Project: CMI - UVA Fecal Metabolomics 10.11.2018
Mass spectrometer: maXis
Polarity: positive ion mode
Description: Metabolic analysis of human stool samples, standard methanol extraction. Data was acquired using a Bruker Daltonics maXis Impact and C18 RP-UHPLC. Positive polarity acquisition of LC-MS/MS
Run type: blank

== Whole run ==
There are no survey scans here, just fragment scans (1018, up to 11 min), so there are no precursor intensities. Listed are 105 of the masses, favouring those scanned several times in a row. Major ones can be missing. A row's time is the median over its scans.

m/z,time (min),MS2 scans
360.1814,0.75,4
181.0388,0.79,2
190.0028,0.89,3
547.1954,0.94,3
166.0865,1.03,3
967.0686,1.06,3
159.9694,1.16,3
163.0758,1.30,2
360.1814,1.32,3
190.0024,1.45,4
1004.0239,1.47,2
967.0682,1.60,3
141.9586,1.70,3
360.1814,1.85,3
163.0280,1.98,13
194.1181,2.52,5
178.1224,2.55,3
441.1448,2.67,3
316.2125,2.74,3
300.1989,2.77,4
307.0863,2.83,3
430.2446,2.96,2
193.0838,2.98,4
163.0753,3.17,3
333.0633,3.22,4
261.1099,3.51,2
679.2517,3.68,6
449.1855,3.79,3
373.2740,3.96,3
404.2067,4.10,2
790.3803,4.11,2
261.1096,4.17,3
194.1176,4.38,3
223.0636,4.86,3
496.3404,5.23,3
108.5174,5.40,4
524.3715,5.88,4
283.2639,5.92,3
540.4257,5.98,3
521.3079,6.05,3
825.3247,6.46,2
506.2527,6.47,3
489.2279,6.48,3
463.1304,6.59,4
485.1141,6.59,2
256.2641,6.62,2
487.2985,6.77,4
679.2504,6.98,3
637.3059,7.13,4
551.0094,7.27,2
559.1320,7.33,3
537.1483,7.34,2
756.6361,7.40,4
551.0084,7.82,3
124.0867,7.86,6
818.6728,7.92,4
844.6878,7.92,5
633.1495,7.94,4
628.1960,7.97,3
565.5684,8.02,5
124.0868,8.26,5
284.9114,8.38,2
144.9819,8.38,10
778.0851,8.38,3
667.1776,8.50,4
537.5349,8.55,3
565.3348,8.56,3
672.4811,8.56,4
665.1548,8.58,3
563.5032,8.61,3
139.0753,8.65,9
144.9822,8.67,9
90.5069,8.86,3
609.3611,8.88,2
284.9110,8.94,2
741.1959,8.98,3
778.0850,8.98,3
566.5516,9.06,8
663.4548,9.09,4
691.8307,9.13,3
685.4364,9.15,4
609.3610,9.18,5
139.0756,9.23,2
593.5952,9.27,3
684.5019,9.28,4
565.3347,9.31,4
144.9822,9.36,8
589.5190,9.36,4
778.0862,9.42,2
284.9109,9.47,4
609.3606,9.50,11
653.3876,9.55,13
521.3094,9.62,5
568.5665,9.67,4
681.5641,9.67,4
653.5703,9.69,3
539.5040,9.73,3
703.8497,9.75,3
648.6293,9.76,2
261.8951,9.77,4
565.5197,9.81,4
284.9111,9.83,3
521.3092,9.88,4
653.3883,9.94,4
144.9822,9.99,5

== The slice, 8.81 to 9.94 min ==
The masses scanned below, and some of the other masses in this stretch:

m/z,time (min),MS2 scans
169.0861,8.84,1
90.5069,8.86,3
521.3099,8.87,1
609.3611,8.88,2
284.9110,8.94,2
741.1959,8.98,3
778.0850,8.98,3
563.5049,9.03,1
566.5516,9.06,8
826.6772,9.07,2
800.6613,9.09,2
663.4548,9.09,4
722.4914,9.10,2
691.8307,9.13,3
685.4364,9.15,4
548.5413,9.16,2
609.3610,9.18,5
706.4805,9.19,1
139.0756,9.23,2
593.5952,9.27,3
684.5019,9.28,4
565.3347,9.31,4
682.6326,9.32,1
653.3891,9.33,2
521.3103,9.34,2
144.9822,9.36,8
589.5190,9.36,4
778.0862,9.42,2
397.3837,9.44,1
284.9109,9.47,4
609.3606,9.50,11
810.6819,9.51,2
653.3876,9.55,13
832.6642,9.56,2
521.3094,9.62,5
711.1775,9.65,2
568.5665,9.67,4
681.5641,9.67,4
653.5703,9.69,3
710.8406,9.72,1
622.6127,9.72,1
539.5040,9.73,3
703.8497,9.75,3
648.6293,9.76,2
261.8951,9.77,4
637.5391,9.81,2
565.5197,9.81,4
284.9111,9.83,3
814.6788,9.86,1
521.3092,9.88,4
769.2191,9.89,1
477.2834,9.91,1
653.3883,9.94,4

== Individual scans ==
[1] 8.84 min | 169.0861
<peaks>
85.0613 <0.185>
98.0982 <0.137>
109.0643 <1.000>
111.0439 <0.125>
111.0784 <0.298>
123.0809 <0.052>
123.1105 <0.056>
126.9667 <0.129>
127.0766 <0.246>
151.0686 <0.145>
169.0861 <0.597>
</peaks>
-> The ion is C9H13O3+. Confidence 1.00.
Peaks:
- 109.0643 C7H9O+ (C2H4O2 lost)
- 111.0439 C6H7O2+ (C3H6O lost)
- 123.0809 C8H11O+ (CH2O2 lost)
- 127.0766 C7H11O2+ (C2H2O lost)
- 169.0861 C9H13O3+ precursor

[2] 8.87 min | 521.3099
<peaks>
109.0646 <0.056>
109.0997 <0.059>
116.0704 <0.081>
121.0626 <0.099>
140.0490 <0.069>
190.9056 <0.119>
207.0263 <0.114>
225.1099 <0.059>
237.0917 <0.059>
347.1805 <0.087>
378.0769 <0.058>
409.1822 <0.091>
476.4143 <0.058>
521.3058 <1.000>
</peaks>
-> By mass alone: 116.0704 C5H10NO2+.

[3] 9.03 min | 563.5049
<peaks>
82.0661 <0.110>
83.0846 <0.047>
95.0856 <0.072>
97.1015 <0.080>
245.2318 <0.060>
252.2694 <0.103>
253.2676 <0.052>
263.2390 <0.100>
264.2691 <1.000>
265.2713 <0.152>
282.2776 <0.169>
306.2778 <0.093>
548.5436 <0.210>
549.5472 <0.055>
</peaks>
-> Best ion formula, uncertain: C36H67O4+. A better scan would help confirm this. Some main peaks are unassigned, so the spectrum may be mixed.

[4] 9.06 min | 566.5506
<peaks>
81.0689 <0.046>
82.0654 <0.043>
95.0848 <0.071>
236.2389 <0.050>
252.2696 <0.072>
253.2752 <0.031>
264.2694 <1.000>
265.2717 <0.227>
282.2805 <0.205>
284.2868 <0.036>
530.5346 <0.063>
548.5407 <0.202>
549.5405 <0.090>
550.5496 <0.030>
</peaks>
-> Fragments are those of a ceramide. Mass fits Cer 18:1;O2/18:0, C36H71NO3, as [M+H]+. Double-bond positions are not determined.
Peaks:
- 81.0689 C6H9+
- 82.0654 C5H8N+
- 95.0848 C7H11+
- 236.2389 C16H30N+
- 252.2696 C17H34N+
- 264.2694 C18H34N+
- 282.2805 C18H36NO+
- 548.5407 C36H70NO2+ (H2O lost)

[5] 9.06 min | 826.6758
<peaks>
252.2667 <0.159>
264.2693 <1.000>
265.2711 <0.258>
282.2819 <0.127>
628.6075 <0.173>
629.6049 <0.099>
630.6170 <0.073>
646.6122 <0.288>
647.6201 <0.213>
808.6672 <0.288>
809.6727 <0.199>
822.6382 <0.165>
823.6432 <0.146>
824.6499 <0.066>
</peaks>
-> [M+H]+ of HexCer 42:2;O3, C48H91NO9. Confidence 0.97.
Peaks:
- 264.2693 C18H34N+
- 628.6075 C42H78NO2+
- 630.6170 C42H80NO2+
- 646.6122 C42H80NO3+
- 808.6672 C48H90NO8+ (H2O lost)
- 809.6727 C48H91NO8+•

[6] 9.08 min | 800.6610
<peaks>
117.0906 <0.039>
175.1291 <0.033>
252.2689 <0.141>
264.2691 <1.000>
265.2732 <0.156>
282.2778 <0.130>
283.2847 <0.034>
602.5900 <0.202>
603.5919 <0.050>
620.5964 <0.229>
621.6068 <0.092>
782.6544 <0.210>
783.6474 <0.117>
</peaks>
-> Ion C46H90NO9+, likely [M+H]+ of C46H89NO9; structure open. Confidence 0.96.
Peaks:
- 252.2689 C17H34N+
- 264.2691 C18H34N+
- 282.2778 C18H36NO+
- 602.5900 C40H76NO2+
- 620.5964 C40H78NO3+
- 782.6544 C46H88NO8+ (H2O lost)

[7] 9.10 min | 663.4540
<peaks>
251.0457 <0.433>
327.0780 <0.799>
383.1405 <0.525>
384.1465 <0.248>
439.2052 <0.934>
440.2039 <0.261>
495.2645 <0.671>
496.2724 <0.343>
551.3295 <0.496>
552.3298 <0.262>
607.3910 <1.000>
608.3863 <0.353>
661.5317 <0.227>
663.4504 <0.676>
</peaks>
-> Formula C42H63O4P, ion [M+H]+. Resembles Tris(2,4-di-tert-butylphenyl)phosphate (CC(C)(C)c1ccc(OP(=O)(Oc2ccc(C(C)(C)C)cc2C(C)(C)C)Oc2ccc(C(C)(C)C)cc2C(C)(C)C)c(C(C)(C)C)c1) but not peak for peak; possibly an isomer. (Organic acids and derivatives > Organic phosphoric acids and derivatives).
Peaks:
- 327.0780 C18H16O4P+
- 383.1405 C22H24O4P+
- 439.2052 C26H32O4P+
- 495.2645 C30H40O4P+
- 496.2724 C30H41O4P+•
- 551.3295 C34H48O4P+
- 607.3910 C38H56O4P+ (C4H8 lost)
- 663.4504 C42H64O4P+ precursor

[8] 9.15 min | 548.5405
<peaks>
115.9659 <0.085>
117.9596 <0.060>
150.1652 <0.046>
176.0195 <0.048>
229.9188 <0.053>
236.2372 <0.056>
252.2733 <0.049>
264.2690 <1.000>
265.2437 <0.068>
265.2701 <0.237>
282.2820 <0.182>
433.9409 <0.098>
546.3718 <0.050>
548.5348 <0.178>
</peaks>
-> The ion is C36H70NO2+. Confidence 0.98. Class: Sphingolipids.
Peaks:
- 236.2372 C16H30N+
- 264.2690 C18H34N+
- 548.5348 C36H70NO2+ precursor

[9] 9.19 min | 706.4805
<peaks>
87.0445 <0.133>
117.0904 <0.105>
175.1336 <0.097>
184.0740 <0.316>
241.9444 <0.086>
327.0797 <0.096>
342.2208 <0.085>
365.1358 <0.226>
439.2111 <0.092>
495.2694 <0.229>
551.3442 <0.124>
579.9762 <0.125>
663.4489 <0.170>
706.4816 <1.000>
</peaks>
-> Lipid: PC O-32:7 (C40H68NO7P, [M+H]+). Sum composition; the individual chains are not resolved.
Peaks:
- 87.0445 C4H7O2+
- 117.0904 C6H13O2+
- 175.1336 C9H19O3+
- 184.0740 C5H15NO4P+
- 439.2111 C22H34NO6P+•
- 706.4816 C40H69NO7P+ precursor

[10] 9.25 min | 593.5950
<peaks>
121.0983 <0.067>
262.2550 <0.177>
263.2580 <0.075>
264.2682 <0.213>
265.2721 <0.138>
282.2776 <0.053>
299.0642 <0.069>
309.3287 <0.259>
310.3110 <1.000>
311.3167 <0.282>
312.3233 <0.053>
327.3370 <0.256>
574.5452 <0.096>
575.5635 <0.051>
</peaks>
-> Ion C38H77N2O2+, likely [M+H]+ of C38H76N2O2; structure open. A better scan would help confirm this. Confidence 0.71.
Peaks:
- 121.0983 C4H13N2O2+
- 262.2550 C18H32N+
- 264.2682 C18H34N+
- 282.2776 C18H36NO+
- 309.3287 C20H41N2+
- 310.3110 C20H40NO+
- 327.3370 C20H43N2O+
Structure candidates for C38H76N2O2 [M+H]+, most likely first:
- CCCCCCCCCCCCCCCCCC(=O)NCCNC(=O)CCCCCCCCCCCCCCCCC 0.36
- CC(C)CCCCCCCCCCCCCCC(=O)NCCNC(=O)CCCCCCCCCCCCCCC(C)C 0.07
- not listed 0.57

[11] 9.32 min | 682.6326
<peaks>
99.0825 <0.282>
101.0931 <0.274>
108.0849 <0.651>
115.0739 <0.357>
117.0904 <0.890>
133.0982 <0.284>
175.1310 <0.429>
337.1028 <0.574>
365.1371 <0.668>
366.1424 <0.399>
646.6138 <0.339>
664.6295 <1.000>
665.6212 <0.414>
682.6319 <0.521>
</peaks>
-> Best ion formula, uncertain: C42H84NO5+. A better scan would help confirm this.

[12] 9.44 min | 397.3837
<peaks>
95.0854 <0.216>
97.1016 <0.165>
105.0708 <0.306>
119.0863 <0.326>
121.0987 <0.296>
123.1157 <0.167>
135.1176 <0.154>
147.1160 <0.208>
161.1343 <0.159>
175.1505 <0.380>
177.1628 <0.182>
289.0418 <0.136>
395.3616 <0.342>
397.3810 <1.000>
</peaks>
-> Best ion formula, uncertain: C29H49+.

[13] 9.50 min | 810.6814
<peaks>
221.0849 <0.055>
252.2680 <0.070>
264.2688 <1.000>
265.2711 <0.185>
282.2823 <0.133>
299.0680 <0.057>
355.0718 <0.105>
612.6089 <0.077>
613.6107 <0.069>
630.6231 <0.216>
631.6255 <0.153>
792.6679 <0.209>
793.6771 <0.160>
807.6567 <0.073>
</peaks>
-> The fragments point to hexosylceramide: HexCer 18:1;O2/24:1, C48H91NO8, [M+H]+.
Peaks:
- 252.2680 C17H34N+
- 264.2688 C18H34N+
- 612.6089 C42H78NO+
- 613.6107 C39H81O4+
- 630.6231 C42H80NO2+
- 792.6679 C48H90NO7+ (H2O lost)
- 793.6771 C48H91NO7+•

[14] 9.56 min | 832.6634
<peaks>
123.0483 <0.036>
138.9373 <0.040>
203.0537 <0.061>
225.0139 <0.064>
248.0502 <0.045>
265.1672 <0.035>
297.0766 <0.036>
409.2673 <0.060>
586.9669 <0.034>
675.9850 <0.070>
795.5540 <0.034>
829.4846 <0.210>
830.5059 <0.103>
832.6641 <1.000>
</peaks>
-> Appears at about the same time as scan 13, and the two masses fit one molecule, C48H91NO8, as [M+H]+ there and [M+Na]+ here. The ion is then C48H91NNaO8+.

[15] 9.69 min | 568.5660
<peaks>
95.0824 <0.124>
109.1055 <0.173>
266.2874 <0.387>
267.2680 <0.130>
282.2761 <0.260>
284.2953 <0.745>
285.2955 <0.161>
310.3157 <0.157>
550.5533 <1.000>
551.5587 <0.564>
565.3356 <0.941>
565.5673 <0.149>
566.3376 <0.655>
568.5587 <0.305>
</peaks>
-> The ion is C36H74NO3+. A better scan would help confirm this.

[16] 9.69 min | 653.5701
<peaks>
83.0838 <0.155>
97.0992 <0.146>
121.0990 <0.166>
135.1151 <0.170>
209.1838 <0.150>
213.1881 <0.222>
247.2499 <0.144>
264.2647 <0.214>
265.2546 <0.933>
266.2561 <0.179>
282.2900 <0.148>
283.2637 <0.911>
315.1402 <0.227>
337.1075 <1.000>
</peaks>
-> Best ion formula, uncertain: C40H77O6+.

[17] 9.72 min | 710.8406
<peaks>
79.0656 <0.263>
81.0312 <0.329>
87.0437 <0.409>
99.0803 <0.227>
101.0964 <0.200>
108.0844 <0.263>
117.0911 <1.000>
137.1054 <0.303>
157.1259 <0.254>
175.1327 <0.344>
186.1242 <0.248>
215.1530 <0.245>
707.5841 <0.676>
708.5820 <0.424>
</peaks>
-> By mass alone: 87.0437 C4H7O2+.

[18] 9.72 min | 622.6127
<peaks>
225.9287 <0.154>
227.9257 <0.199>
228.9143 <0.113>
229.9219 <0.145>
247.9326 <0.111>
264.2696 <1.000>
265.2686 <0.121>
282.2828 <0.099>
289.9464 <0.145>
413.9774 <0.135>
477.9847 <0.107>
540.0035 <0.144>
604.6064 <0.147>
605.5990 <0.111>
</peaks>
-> Probably Cer 40:1;O2, C40H79NO3, as [M+H]+.

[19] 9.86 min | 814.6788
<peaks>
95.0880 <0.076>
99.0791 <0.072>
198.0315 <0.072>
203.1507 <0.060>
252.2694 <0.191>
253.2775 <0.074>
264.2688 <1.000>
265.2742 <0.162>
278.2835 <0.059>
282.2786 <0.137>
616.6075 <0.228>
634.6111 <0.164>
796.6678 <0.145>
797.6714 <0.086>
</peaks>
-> Probably HexCer 41:1;O3, C47H91NO9, as [M+H]+. Confidence 0.90.
Peaks:
- 252.2694 C17H34N+
- 264.2688 C18H34N+
- 278.2835 C19H36N+
- 282.2786 C18H36NO+
- 616.6075 C41H78NO2+
- 634.6111 C41H80NO3+
- 796.6678 C47H90NO8+ (H2O lost)

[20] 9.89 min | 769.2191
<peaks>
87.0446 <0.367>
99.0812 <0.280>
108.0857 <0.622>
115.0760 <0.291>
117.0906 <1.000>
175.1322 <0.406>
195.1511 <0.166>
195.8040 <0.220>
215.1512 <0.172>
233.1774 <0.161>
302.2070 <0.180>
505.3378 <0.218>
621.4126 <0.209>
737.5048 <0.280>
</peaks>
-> By mass alone: 99.0812 C6H11O+, 87.0446 C4H7O2+.

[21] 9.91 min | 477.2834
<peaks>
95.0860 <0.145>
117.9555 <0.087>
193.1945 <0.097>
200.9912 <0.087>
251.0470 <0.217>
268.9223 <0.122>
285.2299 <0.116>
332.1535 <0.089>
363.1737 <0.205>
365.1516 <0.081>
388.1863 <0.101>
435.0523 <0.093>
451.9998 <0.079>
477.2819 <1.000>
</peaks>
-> By mass alone: 95.0860 C7H11+.

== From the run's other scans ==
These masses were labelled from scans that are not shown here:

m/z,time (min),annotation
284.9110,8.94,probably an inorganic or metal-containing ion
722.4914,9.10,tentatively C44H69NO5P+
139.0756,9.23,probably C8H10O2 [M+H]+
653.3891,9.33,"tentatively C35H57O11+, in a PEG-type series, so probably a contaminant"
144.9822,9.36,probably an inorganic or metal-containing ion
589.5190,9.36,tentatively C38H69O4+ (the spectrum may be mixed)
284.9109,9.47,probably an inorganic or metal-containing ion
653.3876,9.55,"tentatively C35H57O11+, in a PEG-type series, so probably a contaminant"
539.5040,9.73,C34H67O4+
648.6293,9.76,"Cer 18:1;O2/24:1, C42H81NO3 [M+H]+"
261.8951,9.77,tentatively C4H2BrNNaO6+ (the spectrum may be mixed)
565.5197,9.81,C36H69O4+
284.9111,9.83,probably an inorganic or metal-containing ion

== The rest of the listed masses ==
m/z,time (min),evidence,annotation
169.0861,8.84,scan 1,C9H13O3+
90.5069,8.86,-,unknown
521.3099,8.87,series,"probably an ethoxylated polymer, in a series with steps of C2H4O"
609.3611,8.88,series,"probably an ethoxylated polymer, in a series with steps of C2H4O"
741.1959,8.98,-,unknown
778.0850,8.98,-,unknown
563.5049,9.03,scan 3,tentatively C36H67O4+ (the spectrum may be mixed)
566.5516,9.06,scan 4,"Cer 18:1;O2/18:0, C36H71NO3 [M+H]+"
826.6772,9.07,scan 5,"HexCer 42:2;O3, C48H91NO9 [M+H]+"
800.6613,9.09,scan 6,probably C46H89NO9 [M+H]+
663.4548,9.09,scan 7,"tentatively Tris(2,4-di-tert-butylphenyl)phosphate or an isomer, C42H63O4P [M+H]+, usually a lab contaminant"
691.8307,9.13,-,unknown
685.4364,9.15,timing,"probably [M+Na]+ of the molecule that gives 663.4548 (tentatively Tris(2,4-di-tert-butylphenyl)phosphate or an isomer), usually a lab contaminant"
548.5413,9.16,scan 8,C36H70NO2+
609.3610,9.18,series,"probably an ethoxylated polymer, in a series with steps of C2H4O"
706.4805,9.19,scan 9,"PC O-32:7, C40H68NO7P [M+H]+"
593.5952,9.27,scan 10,probably C38H76N2O2 [M+H]+
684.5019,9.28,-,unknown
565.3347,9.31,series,"probably an ethoxylated polymer, in a series with steps of C2H4O"
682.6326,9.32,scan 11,tentatively C42H84NO5+
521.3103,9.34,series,"probably an ethoxylated polymer, in a series with steps of C2H4O"
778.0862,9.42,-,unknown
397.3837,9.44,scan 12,tentatively C29H49+
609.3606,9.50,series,"probably an ethoxylated polymer, in a series with steps of C2H4O"
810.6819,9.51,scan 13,"HexCer 18:1;O2/24:1, C48H91NO8 [M+H]+"
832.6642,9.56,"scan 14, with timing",probably [M+Na]+ of the molecule that gives 810.6819 (HexCer 18:1;O2/24:1)
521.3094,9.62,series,"probably an ethoxylated polymer, in a series with steps of C2H4O"
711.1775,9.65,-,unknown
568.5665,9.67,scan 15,probably C36H74NO3+
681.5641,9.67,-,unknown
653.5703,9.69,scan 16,tentatively C40H77O6+
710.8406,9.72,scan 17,unknown
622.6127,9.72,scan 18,"likely Cer 40:1;O2, C40H79NO3 [M+H]+"
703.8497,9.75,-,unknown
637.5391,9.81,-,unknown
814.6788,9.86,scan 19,"likely HexCer 41:1;O3, C47H91NO9 [M+H]+"
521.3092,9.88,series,"probably an ethoxylated polymer, in a series with steps of C2H4O"
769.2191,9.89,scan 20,unknown
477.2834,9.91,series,"probably an ethoxylated polymer, in a series with steps of C2H4O"
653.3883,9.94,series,"probably an ethoxylated polymer, in a series with steps of C2H4O"

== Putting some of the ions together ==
- At 9.09 min, 2 masses probably come from one molecule, tentatively Tris(2,4-di-tert-butylphenyl)phosphate or an isomer (C42H63O4P), usually a lab contaminant: 663.4548 [M+H]+ and 685.4364 [M+Na]+.
- At 9.51 min, 2 masses probably come from one molecule, HexCer 18:1;O2/24:1 (C48H91NO8): 810.6819 [M+H]+ and 832.6642 [M+Na]+.